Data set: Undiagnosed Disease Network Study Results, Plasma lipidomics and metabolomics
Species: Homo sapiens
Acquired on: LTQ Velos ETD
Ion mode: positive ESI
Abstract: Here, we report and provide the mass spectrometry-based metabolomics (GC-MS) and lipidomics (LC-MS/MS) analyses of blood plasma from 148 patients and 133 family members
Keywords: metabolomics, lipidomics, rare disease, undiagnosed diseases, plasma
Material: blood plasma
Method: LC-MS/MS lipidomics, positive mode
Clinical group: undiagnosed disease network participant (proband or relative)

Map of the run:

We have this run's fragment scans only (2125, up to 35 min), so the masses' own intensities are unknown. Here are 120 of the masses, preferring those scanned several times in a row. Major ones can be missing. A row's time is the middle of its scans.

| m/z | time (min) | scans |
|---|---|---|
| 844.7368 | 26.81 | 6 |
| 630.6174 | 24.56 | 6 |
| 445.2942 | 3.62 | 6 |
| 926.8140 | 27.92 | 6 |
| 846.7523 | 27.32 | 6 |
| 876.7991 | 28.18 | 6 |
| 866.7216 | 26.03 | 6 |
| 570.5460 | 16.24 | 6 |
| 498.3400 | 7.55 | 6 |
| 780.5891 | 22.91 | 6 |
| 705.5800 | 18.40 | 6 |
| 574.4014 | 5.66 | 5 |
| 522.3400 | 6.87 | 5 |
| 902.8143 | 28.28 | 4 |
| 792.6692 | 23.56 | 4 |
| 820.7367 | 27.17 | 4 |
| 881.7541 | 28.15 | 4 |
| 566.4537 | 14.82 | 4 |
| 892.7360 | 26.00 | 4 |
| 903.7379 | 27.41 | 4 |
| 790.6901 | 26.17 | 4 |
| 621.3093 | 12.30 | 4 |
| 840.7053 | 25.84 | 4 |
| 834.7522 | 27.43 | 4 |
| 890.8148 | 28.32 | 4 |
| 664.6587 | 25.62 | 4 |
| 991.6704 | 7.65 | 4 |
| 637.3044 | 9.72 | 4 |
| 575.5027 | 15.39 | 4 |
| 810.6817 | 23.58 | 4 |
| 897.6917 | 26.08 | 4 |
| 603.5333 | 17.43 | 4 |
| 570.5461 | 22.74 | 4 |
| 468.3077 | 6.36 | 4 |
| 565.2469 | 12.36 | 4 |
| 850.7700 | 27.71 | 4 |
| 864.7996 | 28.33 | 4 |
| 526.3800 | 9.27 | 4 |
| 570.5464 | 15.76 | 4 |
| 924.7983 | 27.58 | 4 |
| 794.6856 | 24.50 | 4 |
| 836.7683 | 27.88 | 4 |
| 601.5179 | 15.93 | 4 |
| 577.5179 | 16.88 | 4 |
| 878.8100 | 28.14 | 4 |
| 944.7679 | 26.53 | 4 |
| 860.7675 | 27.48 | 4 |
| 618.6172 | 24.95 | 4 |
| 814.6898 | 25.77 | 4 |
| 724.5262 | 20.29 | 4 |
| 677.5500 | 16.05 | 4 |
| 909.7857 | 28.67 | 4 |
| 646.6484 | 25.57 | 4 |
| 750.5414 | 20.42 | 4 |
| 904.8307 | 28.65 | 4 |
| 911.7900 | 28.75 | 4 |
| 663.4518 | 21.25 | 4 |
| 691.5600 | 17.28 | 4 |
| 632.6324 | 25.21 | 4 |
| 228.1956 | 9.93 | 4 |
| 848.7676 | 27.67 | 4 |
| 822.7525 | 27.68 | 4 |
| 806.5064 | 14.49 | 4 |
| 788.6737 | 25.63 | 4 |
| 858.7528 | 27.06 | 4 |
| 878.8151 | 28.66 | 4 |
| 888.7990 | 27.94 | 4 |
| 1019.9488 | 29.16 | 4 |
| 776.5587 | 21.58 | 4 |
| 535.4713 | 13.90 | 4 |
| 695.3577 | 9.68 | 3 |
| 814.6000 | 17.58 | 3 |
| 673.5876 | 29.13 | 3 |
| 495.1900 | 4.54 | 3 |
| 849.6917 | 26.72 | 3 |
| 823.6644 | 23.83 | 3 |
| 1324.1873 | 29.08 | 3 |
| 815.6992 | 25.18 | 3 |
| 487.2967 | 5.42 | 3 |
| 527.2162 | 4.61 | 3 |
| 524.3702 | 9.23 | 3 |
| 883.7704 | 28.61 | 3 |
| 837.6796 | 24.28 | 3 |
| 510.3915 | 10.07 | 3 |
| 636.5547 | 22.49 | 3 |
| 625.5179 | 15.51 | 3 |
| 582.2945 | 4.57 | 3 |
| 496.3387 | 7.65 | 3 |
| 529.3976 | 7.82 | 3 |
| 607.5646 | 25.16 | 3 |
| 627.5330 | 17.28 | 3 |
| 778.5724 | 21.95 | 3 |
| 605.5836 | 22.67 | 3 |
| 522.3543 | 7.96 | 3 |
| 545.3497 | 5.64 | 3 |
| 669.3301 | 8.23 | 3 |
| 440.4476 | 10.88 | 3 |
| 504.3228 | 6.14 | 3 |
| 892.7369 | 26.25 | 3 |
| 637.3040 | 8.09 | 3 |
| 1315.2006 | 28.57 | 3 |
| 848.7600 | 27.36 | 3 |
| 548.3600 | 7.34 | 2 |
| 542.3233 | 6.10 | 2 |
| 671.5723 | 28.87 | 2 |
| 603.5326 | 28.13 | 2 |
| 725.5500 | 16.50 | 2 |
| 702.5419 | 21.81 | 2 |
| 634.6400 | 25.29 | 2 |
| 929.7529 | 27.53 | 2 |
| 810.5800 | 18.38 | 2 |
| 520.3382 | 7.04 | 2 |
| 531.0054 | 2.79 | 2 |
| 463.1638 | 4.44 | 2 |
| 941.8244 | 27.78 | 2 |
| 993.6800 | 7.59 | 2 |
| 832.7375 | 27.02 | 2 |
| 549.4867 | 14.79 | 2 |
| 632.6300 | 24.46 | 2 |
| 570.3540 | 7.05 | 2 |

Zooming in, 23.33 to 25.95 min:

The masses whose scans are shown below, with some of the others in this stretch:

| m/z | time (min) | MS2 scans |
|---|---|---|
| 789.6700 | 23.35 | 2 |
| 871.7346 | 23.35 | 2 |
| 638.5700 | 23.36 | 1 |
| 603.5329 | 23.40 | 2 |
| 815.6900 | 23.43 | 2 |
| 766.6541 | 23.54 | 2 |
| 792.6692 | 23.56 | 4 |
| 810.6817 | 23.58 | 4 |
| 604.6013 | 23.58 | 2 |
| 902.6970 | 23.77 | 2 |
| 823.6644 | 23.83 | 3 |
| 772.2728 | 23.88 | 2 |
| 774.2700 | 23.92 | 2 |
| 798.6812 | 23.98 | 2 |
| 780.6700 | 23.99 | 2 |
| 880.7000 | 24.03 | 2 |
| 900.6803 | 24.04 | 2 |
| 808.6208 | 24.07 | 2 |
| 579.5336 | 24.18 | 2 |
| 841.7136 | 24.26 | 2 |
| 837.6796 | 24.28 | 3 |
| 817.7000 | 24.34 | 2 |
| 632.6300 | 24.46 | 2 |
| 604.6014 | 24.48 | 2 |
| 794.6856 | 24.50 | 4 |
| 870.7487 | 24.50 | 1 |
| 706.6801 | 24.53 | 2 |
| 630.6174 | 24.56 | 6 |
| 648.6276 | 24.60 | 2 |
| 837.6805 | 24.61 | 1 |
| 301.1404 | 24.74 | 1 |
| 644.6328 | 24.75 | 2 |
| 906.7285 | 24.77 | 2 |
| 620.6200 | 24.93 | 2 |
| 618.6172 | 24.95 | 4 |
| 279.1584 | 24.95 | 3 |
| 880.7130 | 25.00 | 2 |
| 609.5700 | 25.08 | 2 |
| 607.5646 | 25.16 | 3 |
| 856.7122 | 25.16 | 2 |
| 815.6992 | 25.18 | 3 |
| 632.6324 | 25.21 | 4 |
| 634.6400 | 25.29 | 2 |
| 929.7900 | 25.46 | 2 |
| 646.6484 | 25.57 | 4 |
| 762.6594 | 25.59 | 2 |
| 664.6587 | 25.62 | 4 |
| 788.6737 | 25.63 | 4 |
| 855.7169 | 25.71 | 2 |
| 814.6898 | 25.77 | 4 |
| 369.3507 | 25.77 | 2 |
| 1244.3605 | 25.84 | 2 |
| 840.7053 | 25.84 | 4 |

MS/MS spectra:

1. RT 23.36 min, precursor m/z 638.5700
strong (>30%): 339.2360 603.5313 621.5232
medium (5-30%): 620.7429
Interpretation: Best ion formula, uncertain: C39H76NO5+. Much of the strong signal is not assigned to this ion.

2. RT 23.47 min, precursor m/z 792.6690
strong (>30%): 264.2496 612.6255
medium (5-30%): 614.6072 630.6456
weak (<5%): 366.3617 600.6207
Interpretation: Composition C48H90NO7+; not identified further. A better scan would help confirm this.

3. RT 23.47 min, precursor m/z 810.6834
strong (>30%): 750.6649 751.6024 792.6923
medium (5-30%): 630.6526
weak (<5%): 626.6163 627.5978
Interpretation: Best ion formula, uncertain: C48H92NO8+. A better scan would help confirm this.

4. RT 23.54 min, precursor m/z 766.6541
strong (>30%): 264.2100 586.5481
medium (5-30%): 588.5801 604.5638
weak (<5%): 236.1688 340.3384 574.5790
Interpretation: Ion C46H88NO7+, likely [M+H-H2O]+ of C46H89NO8; structure open. A better scan would help confirm this.
Fragment ions: 604.5638: C39H74NO3+; 586.5481: C43H70+•

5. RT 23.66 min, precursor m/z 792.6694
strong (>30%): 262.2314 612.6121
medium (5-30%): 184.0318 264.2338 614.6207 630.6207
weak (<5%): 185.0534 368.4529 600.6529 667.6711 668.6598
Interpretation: Best ion formula, uncertain: C48H90NO7+.

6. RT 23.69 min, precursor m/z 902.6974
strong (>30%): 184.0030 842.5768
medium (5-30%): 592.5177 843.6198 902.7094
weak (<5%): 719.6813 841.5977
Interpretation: A weak lead: PC O-46:7, C54H96NO7P, [M+H]+. A better scan would help confirm this.

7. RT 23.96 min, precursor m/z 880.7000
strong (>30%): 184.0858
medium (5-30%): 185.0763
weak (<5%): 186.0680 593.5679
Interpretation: Best ion formula, uncertain: C52H97NO7P+. What was isolated is the M+2 isotope of that ion.

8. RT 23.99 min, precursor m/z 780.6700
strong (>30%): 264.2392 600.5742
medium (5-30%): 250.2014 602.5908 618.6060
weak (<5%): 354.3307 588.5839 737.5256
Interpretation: Composition C47H90NO7+; not identified further. A better scan would help confirm this.

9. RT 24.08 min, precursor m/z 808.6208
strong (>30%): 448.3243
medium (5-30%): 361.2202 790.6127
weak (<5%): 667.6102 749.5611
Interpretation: Composition C47H87NO7P+; not identified further. A better scan would help confirm this.

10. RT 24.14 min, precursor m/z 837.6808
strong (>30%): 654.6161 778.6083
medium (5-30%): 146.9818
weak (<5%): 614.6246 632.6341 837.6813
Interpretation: Probably SM 42:1;O2, C47H95N2O6P, as [M+Na]+.
Fragment ions: 837.6813: C47H95N2NaO6P+ precursor; 778.6083: C44H86NNaO6P+; 146.9818: C2H5NaO4P+

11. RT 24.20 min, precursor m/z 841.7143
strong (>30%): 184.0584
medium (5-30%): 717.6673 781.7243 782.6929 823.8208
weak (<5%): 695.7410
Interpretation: Best ion formula, uncertain: C49H98N2O6P+. A better scan would help confirm this. Much of the strong signal is not assigned to this ion.

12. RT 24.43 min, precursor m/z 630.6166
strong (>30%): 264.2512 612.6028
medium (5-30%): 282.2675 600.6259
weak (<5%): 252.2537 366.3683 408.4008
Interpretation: Best ion formula, uncertain: C42H80NO2+. A better scan would help confirm this.

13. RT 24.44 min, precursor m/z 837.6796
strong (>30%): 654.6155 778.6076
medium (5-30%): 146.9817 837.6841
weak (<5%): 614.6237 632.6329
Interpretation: Probably SM 42:1;O2, C47H95N2O6P, as [M+Na]+.
Fragment ions: 837.6841: C47H95N2NaO6P+ precursor; 778.6076: C44H86NNaO6P+; 146.9817: C2H5NaO4P+

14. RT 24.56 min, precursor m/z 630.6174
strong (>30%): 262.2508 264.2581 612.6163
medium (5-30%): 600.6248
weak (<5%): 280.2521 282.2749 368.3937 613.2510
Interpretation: Best ion formula, uncertain: C42H80NO2+. A better scan would help confirm this. Much of the strong signal is not assigned to this ion.

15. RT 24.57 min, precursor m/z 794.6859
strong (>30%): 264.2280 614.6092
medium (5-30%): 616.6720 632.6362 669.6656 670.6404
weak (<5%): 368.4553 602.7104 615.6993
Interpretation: Probably HexCer 42:1;O2, C48H93NO8, as [M+H-H2O]+.
Fragment ions: 632.6362: C42H82NO2+; 614.6092: C38H80NO4+

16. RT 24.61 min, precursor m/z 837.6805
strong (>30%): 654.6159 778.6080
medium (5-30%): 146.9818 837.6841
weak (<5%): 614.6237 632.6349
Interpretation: Probably SM 42:1;O2, C47H95N2O6P, as [M+Na]+.
Fragment ions: 837.6841: C47H95N2NaO6P+ precursor; 778.6080: C44H86NNaO6P+; 146.9818: C2H5NaO4P+

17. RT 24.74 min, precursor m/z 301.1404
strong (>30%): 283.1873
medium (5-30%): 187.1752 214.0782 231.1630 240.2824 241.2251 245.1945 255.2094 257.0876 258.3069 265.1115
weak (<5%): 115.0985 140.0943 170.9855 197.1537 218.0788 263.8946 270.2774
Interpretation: Composition C16H22NaO4+; not identified further. This ion alone may not settle the call. Much of the strong signal is not assigned to this ion.

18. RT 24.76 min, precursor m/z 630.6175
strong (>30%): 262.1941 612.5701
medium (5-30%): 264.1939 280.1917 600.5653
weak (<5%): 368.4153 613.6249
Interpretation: Composition C42H80NO2+; not identified further. A better scan would help confirm this. Much of the strong signal is not assigned to this ion.

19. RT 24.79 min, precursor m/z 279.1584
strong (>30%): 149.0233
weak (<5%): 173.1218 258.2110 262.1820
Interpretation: Ion C16H23O4+, likely [M+H]+ of C16H22O4; structure open.
Possible structures for C16H22O4 [M+H]+ (probability): 0.27 Dibutyl phthalate, CCCCOC(=O)c1ccccc1C(=O)OCCCC; 0.07 Diisobutyl phthalate, CC(C)COC(=O)c1ccccc1C(=O)OCC(C)C; 0.07 Octyl hydrogen phthalate, CCCCCCCCOC(=O)c1ccccc1C(=O)O; 0.59 none of these
Fragment ions: 149.0233: C8H5O3+

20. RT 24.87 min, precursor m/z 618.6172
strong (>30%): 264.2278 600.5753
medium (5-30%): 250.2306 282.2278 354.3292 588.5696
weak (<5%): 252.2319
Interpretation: Composition C41H80NO2+; not identified further. A better scan would help confirm this. Much of the strong signal is not assigned to this ion.

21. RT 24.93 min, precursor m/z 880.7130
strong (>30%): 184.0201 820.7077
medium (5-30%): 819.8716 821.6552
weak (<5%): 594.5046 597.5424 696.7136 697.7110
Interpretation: Best ion formula, uncertain: C52H99NO7P+. A better scan would help confirm this. Much of the strong signal is not assigned to this ion.

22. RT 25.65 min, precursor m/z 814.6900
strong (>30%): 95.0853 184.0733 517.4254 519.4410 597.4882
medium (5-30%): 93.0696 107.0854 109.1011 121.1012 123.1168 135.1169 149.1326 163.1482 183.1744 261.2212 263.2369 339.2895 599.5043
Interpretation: triacylglycerol; TG 48:5; C51H88O6; [M+NH4]+.
Fragment ions: 599.5043: C39H67O4+; 597.4882: C39H65O4+; 519.4410: C33H59O4+; 517.4254: C33H57O4+; 339.2895: C21H39O3+; 263.2369: C18H31O+; 261.2212: C18H29O+; 183.1744: C12H23O+; 163.1482: C12H19+; 149.1326: C11H17+; 135.1169: C10H15+; 123.1168: C9H15+; 121.1012: C9H13+; 109.1011: C8H13+; 107.0854: C8H11+; 95.0853: C7H11+; 93.0696: C7H9+

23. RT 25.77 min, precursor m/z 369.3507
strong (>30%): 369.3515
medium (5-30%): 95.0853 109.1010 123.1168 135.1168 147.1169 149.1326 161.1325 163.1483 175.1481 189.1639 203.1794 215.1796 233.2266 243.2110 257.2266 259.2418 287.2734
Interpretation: Composition C27H45+; not identified further.
Fragment ions: 369.3515: C27H45+ precursor; 287.2734: C21H35+; 259.2418: C19H31+; 257.2266: C19H29+; 243.2110: C18H27+; 233.2266: C17H29+; 215.1796: C16H23+; 203.1794: C15H23+; 189.1639: C14H21+; 175.1481: C13H19+; 163.1483: C12H19+; 161.1325: C12H17+; 149.1326: C11H17+; 147.1169: C11H15+; 135.1168: C10H15+; 123.1168: C9H15+; 109.1010: C8H13+; 95.0853: C7H11+

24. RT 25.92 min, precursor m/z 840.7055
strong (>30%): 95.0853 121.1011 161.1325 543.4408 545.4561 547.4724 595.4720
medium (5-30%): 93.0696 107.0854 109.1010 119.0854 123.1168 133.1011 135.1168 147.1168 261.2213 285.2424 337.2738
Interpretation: Level 3: TG 50:6 | C53H90O6 | [M+NH4]+.
Fragment ions: 595.4720: C39H63O4+; 547.4724: C35H63O4+; 545.4561: C35H61O4+; 543.4408: C35H59O4+; 337.2738: C21H37O3+; 285.2424: C17H33O3+; 261.2213: C18H29O+; 161.1325: C12H17+; 147.1168: C11H15+; 135.1168: C10H15+; 133.1011: C10H13+; 123.1168: C9H15+; 121.1011: C9H13+; 119.0854: C9H11+; 109.1010: C8H13+; 107.0854: C8H11+; 95.0853: C7H11+; 93.0696: C7H9+

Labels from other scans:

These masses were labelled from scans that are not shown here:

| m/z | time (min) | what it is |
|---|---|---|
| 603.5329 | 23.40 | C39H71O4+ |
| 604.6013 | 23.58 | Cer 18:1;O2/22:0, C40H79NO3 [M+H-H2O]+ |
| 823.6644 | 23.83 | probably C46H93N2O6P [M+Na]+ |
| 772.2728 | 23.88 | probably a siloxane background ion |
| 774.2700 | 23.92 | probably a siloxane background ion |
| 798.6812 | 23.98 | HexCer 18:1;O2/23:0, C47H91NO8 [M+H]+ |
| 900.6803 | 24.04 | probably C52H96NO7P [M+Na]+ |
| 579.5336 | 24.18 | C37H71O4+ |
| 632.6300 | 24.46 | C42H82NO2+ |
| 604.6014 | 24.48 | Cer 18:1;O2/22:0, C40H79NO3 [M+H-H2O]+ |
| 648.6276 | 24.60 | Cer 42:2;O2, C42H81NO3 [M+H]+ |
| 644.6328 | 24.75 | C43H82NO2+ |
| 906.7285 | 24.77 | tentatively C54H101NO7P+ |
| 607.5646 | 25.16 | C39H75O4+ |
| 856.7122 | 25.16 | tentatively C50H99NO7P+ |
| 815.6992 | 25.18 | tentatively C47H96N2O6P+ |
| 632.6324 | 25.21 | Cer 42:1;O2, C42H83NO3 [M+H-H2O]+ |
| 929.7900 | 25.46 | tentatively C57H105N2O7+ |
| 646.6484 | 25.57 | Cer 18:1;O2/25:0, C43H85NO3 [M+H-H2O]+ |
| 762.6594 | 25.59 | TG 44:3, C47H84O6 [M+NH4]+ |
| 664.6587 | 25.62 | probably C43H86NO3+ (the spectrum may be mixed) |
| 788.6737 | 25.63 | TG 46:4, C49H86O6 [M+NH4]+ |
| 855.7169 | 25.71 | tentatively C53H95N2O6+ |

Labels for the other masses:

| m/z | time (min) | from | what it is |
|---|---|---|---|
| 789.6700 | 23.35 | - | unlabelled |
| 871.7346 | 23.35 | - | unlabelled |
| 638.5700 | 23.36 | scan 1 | tentatively C39H76NO5+ (the spectrum may be mixed) |
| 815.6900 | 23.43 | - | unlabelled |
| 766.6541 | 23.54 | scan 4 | probably C46H89NO8 [M+H-H2O]+ |
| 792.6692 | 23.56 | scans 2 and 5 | probably C48H90NO7+ |
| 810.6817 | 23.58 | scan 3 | tentatively C48H92NO8+ |
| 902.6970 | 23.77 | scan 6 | tentatively PC O-46:7, C54H96NO7P [M+H]+ |
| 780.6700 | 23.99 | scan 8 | probably C47H90NO7+ |
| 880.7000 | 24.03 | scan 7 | perhaps an isotope peak of C52H97NO7P+ |
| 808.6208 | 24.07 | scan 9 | probably C47H87NO7P+ |
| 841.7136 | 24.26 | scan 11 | tentatively C49H98N2O6P+ (the spectrum may be mixed) |
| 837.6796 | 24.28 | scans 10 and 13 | likely SM 42:1;O2, C47H95N2O6P [M+Na]+ |
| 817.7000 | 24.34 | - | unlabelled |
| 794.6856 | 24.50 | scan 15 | likely HexCer 42:1;O2, C48H93NO8 [M+H-H2O]+ |
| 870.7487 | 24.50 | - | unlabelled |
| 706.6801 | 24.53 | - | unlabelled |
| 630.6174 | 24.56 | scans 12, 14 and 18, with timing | probably [M+H-H2O]+ of the molecule that gives 648.6276 (Cer 42:2;O2) |
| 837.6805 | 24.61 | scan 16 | likely SM 42:1;O2, C47H95N2O6P [M+Na]+ |
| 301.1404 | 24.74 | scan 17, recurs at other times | probably C16H22NaO4+ (the spectrum may be mixed) (perhaps background, or a peak's tail) |
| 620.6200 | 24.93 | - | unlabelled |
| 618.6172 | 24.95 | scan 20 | probably C41H80NO2+ (the spectrum may be mixed) |
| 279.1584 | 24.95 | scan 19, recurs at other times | probably C16H22O4 [M+H]+ (perhaps background, or a peak's tail) |
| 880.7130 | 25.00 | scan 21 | tentatively C52H99NO7P+ (the spectrum may be mixed) |
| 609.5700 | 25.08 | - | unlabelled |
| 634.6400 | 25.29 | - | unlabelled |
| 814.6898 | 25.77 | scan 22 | TG 48:5, C51H88O6 [M+NH4]+ |
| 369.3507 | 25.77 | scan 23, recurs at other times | C27H45+ (perhaps background, or a peak's tail) |
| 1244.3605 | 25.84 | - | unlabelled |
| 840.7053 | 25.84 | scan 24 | TG 50:6, C53H90O6 [M+NH4]+ |

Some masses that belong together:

- At 24.60 min, 2 masses probably come from one molecule, Cer 42:2;O2 (C42H81NO3): 648.6276 [M+H]+ and 630.6174 [M+H-H2O]+.